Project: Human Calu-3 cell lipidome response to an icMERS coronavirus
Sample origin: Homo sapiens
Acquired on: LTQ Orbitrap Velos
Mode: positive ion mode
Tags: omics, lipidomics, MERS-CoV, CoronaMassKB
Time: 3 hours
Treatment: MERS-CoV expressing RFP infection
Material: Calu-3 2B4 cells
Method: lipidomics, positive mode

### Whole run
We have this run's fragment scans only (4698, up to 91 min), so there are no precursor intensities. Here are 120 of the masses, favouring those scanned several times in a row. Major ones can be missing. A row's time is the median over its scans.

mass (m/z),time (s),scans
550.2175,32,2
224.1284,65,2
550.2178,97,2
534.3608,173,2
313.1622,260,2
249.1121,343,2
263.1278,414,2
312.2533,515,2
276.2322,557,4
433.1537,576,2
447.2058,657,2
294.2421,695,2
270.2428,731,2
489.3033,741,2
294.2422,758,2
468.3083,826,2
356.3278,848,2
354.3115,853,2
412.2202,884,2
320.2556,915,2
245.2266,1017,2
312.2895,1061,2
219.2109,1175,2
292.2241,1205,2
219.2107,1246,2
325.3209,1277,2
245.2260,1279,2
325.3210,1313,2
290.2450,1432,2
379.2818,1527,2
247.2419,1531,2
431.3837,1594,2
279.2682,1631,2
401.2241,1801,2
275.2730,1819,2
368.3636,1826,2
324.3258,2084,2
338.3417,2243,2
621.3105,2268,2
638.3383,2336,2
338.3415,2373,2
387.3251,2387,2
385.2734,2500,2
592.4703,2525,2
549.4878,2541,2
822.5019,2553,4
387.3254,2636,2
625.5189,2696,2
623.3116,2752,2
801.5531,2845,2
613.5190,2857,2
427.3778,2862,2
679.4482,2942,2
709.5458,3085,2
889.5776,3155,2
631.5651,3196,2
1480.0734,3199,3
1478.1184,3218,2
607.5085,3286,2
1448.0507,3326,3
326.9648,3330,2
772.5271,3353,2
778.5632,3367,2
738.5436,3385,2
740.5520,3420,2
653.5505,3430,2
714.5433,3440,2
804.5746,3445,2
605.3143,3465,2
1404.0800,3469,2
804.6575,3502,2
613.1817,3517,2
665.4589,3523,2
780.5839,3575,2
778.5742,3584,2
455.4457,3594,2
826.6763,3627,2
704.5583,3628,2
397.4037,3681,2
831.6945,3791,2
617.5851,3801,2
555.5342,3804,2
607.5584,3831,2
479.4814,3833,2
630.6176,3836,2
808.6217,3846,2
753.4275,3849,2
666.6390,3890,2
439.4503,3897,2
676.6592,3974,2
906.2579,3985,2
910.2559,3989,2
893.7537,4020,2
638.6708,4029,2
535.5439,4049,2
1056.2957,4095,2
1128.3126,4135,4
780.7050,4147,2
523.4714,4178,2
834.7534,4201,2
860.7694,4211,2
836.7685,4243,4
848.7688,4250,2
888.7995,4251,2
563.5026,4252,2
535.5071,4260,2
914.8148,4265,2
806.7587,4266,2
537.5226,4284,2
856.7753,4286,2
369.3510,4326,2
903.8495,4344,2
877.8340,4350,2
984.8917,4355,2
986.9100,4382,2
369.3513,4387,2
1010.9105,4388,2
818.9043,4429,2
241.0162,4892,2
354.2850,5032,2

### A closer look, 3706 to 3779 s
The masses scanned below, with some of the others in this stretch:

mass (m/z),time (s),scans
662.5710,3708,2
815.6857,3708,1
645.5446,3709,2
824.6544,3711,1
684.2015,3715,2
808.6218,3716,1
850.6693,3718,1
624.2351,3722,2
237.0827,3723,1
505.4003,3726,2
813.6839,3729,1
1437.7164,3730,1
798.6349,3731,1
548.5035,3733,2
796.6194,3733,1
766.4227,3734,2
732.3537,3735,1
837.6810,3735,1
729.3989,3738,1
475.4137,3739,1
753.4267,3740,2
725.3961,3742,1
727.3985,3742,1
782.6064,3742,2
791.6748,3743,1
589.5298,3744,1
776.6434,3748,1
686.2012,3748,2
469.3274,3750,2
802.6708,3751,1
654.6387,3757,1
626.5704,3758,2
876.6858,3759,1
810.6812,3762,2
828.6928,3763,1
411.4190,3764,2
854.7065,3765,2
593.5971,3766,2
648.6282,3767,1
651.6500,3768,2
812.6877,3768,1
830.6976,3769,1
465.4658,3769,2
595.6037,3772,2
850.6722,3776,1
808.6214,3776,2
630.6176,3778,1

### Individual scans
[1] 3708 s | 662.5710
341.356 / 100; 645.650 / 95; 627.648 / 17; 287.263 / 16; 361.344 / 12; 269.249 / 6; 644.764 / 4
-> The ion is C41H76NO5+. A better scan would help confirm this. Some main peaks are unassigned, so the spectrum may be mixed.

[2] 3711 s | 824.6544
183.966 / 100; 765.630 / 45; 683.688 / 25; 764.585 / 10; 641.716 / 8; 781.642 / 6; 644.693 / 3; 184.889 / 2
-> Best ion formula, uncertain: C48H91NO7P+. A better scan would help confirm this. Some main peaks are unassigned, so the spectrum may be mixed.

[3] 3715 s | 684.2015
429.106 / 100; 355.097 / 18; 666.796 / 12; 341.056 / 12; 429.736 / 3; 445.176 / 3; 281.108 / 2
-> Likely siloxane background ion. A better scan would help confirm this.

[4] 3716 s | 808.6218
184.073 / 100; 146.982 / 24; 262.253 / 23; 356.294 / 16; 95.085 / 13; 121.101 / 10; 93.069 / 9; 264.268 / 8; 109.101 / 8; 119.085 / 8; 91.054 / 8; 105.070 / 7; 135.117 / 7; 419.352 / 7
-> Best ion formula, uncertain: C47H87NO7P+.
Assigned peaks: 91.054 C7H7+ | 93.069 C7H9+ | 95.085 C7H11+ | 105.070 C8H9+ | 109.101 C8H13+ | 119.085 C9H11+ | 121.101 C9H13+ | 135.117 C10H15+ | 184.073 C5H15NO4P+ | 262.253 C18H32N+ | 264.268 C18H34N+ | 356.294 C24H38NO+ | 419.352 C27H47O3+

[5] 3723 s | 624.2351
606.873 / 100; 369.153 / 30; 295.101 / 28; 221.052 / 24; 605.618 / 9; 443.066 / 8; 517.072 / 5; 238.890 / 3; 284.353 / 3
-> Likely siloxane background ion. A better scan would help confirm this.

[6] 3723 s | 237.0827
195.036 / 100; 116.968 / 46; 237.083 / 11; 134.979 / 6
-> Likely inorganic or metal-containing ion.

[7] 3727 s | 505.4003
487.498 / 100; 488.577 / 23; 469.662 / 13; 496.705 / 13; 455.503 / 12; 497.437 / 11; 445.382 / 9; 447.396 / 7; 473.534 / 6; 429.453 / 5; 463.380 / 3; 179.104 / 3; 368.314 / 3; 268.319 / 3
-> Best ion formula, uncertain: C30H53N2O4+. A better scan would help confirm this.

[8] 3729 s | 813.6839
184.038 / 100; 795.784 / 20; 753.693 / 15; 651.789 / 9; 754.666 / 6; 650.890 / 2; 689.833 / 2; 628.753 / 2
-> Best ion formula, uncertain: C47H94N2O6P+. A better scan would help confirm this.

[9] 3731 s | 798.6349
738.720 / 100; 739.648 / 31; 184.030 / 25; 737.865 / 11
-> Best ion formula, uncertain: C46H89NO7P+. Some main peaks are unassigned, so the spectrum may be mixed.

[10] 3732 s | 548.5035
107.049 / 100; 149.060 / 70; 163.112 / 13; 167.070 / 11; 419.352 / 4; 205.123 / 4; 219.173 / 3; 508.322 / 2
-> Likely Irganox 1076, CCCCCCCCCCCCCCCCCCOC(=O)CCc1cc(C(C)(C)C)c(O)c(C(C)(C)C)c1 or a close isomer (C35H62O3, [M+NH4]+).
Assigned peaks: 107.049 C7H7O+ | 149.060 C9H9O2+ | 163.112 C11H15O+ | 167.070 C9H11O3+ | 419.352 C27H47O3+

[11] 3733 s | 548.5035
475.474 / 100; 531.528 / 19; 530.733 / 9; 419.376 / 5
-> The ion is C35H66NO3+. Class: Fatty Acyls. A better scan would help confirm this.

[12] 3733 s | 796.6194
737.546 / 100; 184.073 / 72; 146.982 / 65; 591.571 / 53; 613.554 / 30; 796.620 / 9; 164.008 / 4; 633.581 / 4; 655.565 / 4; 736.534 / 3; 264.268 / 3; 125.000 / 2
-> Best ion formula, uncertain: C44H88NNaO7P+.
Assigned peaks: 146.982 C2H5NaO4P+ | 164.008 C2H8NNaO4P+ | 737.546 C41H79NaO7P+ (loss of C3H9N) | 796.620 C44H88NNaO7P+ precursor

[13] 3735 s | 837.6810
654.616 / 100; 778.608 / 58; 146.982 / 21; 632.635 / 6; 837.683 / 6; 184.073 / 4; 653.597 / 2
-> Probably SM 42:1;O2, C47H95N2O6P, as [M+Na]+.
Assigned peaks: 146.982 C2H5NaO4P+ | 632.635 C42H82NO2+ | 778.608 C44H86NNaO6P+ (loss of C3H9N) | 837.683 C47H95N2NaO6P+ precursor

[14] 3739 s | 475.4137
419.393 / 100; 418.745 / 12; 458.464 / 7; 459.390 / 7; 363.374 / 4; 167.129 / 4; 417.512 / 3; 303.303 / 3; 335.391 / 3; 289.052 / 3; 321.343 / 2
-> Best ion formula, uncertain: C31H55O3+. A better scan would help confirm this. Some main peaks are unassigned, so the spectrum may be mixed.

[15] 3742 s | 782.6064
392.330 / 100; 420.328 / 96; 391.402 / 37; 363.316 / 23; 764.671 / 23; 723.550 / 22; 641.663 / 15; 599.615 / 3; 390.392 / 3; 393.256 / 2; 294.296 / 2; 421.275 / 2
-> Best ion formula, uncertain: C45H85NO7P+.
Assigned peaks: 420.328 C29H42NO+

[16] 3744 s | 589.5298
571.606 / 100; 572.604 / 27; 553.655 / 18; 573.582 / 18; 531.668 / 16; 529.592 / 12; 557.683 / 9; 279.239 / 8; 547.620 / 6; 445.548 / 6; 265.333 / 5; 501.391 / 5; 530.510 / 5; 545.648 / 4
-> Likely inorganic or metal-containing ion.

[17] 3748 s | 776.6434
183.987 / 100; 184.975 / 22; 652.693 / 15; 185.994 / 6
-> Best ion formula, uncertain: C44H89NO7P+. The selected precursor is its M+2 isotope peak.

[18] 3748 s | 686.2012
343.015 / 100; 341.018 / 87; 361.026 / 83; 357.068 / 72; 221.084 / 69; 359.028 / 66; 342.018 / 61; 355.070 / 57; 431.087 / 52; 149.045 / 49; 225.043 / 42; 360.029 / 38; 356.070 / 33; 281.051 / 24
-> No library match. No formula scored well.

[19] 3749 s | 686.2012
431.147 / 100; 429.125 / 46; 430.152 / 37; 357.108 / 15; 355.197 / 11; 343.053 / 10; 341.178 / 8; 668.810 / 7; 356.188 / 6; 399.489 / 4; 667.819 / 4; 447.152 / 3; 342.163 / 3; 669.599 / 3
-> Likely siloxane background ion. A better scan would help confirm this.

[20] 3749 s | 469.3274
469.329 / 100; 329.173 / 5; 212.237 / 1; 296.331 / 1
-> Best ion formula, uncertain: C28H46NaO4+. Class: Benzene and substituted derivatives.
Assigned peaks: 329.173 C18H26NaO4+ | 469.329 C28H46NaO4+ precursor
Chance of each structure for C28H46O4 [M+Na]+: bis(2-propylheptyl) benzene-1,2-dicarboxylate, CCCCCC(CCC)COC(=O)c1ccccc1C(=O)OCC(CCC)CCCCC (8%) | Didecyl phthalate, CCCCCCCCCCOC(=O)c1ccccc1C(=O)OCCCCCCCCCC (7%) | bis(5-methyl-2-propan-2-ylhexyl) benzene-1,2-dicarboxylate, CC(C)CCC(COC(=O)c1ccccc1C(=O)OCC(CCC(C)C)C(C)C)C(C)C (6%) | none of these (79%)

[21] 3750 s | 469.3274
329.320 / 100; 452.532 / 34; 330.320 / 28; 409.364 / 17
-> Best ion formula, uncertain: C28H46NaO4+. A better scan would help confirm this.
Assigned peaks: 329.320 C24H41+
Chance of each structure for C28H46O4 [M+Na]+: bis(2-propylheptyl) benzene-1,2-dicarboxylate, CCCCCC(CCC)COC(=O)c1ccccc1C(=O)OCC(CCC)CCCCC (5%) | Didecyl phthalate, CCCCCCCCCCOC(=O)c1ccccc1C(=O)OCCCCCCCCCC (4%) | bis(5-methyl-2-propan-2-ylhexyl) benzene-1,2-dicarboxylate, CC(C)CCC(COC(=O)c1ccccc1C(=O)OCC(CCC(C)C)C(C)C)C(C)C (4%) | none of these (87%)

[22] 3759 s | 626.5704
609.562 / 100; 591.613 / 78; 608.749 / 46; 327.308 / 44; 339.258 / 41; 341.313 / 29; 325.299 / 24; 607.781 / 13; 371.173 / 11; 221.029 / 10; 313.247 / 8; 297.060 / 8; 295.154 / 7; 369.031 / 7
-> Best ion formula, uncertain: C38H76NO5+. A better scan would help confirm this.

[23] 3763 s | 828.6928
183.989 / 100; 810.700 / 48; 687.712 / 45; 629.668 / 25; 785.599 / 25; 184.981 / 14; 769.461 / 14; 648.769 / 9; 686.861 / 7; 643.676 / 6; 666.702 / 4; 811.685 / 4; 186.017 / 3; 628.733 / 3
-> Best ion formula, uncertain: C48H94NO9+. A better scan would help confirm this.

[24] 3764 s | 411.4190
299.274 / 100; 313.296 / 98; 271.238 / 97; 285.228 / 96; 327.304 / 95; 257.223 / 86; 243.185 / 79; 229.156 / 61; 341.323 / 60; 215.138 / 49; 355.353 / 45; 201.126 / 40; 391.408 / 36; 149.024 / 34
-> Best ion formula, uncertain: C27H55O2+. A better scan would help confirm this. Some main peaks are unassigned, so the spectrum may be mixed.

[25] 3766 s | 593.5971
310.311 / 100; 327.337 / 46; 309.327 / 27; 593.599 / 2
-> Likely CCCCCCCCCCCCCCCCCC(=O)NCCNC(=O)CCCCCCCCCCCCCCCCC or a close isomer (C38H76N2O2, [M+H]+). Class: Fatty Acyls.
Assigned peaks: 309.327 C20H41N2+ | 310.311 C20H40NO+ | 327.337 C20H43N2O+ | 593.599 C38H77N2O2+ precursor

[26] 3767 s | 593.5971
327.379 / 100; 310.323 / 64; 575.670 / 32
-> Best ion formula, uncertain: C38H77N2O2+. A better scan would help confirm this. Some main peaks are unassigned, so the spectrum may be mixed.

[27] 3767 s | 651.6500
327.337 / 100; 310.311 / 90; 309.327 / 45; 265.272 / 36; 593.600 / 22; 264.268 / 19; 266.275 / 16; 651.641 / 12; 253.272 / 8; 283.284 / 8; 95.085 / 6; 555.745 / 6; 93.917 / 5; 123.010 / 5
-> Likely inorganic or metal-containing ion. A better scan would help confirm this.

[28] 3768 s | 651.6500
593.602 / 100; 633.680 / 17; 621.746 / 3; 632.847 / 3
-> Likely inorganic or metal-containing ion.

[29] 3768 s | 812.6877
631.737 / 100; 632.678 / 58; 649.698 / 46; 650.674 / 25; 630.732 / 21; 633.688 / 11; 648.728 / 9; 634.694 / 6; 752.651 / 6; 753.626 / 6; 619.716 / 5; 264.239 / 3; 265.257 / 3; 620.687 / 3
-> Best ion formula, uncertain: C48H92NO8+. The selected precursor is its M+2 isotope peak.

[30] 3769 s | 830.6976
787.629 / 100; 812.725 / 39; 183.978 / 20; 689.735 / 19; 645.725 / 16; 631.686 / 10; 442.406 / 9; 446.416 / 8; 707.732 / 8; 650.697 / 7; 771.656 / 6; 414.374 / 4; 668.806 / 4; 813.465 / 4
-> Best ion formula, uncertain: C48H97NO7P+. A better scan would help confirm this. Some main peaks are unassigned, so the spectrum may be mixed.

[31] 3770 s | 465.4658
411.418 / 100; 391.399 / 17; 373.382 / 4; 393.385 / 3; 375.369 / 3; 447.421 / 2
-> Best ion formula, uncertain: C31H61O2+. Another ion of the same compound would help confirm this.
Assigned peaks: 411.418 C27H55O2+ (loss of C4H6)

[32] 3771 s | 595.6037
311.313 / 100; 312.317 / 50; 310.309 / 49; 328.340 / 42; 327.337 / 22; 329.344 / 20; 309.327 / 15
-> Best ion formula, uncertain: C38H77N2O2+. The selected precursor is its M+2 isotope peak.

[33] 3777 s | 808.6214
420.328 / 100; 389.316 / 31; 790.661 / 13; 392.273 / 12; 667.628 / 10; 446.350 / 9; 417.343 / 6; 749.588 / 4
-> Best ion formula, uncertain: C47H87NO7P+.
Assigned peaks: 389.316 C22H46O3P+ | 420.328 C29H42NO+

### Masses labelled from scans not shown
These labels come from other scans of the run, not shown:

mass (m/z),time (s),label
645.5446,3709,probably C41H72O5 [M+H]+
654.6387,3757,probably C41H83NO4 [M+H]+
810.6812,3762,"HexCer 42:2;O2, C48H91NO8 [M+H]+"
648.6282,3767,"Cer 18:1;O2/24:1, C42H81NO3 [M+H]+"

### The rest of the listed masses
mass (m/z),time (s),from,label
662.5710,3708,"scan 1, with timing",probably [M+NH4]+ of the molecule that gives 645.5446 (C41H72O5)
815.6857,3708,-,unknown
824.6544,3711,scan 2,tentatively C48H91NO7P+ (the spectrum may be mixed)
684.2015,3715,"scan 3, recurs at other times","probably a siloxane background ion (perhaps background, or a peak's tail)"
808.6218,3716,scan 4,tentatively C47H87NO7P+
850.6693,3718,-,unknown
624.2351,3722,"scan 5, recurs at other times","probably a siloxane background ion (perhaps background, or a peak's tail)"
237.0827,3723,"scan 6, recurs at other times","probably an inorganic or metal-containing ion (perhaps background, or a peak's tail)"
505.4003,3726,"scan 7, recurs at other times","tentatively C30H53N2O4+ (perhaps background, or a peak's tail)"
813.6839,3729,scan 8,tentatively C47H94N2O6P+
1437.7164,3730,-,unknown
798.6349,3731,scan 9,tentatively C46H89NO7P+ (the spectrum may be mixed)
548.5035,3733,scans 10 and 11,"likely Irganox 1076 or an isomer, C35H62O3 [M+NH4]+, usually a lab contaminant"
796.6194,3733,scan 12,tentatively C44H88NNaO7P+
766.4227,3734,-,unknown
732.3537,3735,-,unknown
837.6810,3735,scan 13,"likely SM 42:1;O2, C47H95N2O6P [M+Na]+"
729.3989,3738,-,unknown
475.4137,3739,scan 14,tentatively C31H55O3+ (the spectrum may be mixed)
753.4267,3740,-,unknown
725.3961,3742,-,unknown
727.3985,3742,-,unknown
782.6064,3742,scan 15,tentatively C45H85NO7P+
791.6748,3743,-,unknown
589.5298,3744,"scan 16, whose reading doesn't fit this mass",unknown
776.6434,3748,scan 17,perhaps an isotope peak of C44H89NO7P+
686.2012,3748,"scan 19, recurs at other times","probably a siloxane background ion (perhaps background, or a peak's tail)"
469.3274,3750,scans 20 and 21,tentatively C28H46NaO4+
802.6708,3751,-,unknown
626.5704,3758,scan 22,tentatively C38H76NO5+
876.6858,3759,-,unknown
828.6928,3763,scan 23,tentatively C48H94NO9+
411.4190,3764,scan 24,tentatively C27H55O2+ (the spectrum may be mixed)
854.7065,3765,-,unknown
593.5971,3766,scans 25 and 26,"likely CCCCCCCCCCCCCCCCCC(=O)NCCNC(=O)CCCCCCCCCCCCCCCCC or an isomer, C38H76N2O2 [M+H]+, usually a lab contaminant"
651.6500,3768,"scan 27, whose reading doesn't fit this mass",unknown
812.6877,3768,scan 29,perhaps an isotope peak of C48H92NO8+
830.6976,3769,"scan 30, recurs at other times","tentatively C48H97NO7P+ (the spectrum may be mixed) (perhaps background, or a peak's tail)"
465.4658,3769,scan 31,tentatively C31H61O2+
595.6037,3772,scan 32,perhaps an isotope peak of C38H77N2O2+
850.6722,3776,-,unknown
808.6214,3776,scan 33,tentatively C47H87NO7P+
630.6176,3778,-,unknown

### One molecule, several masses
- At 3709 s, 2 masses probably come from one molecule, C41H72O5: 645.5446 [M+H]+ and 662.5710 [M+NH4]+.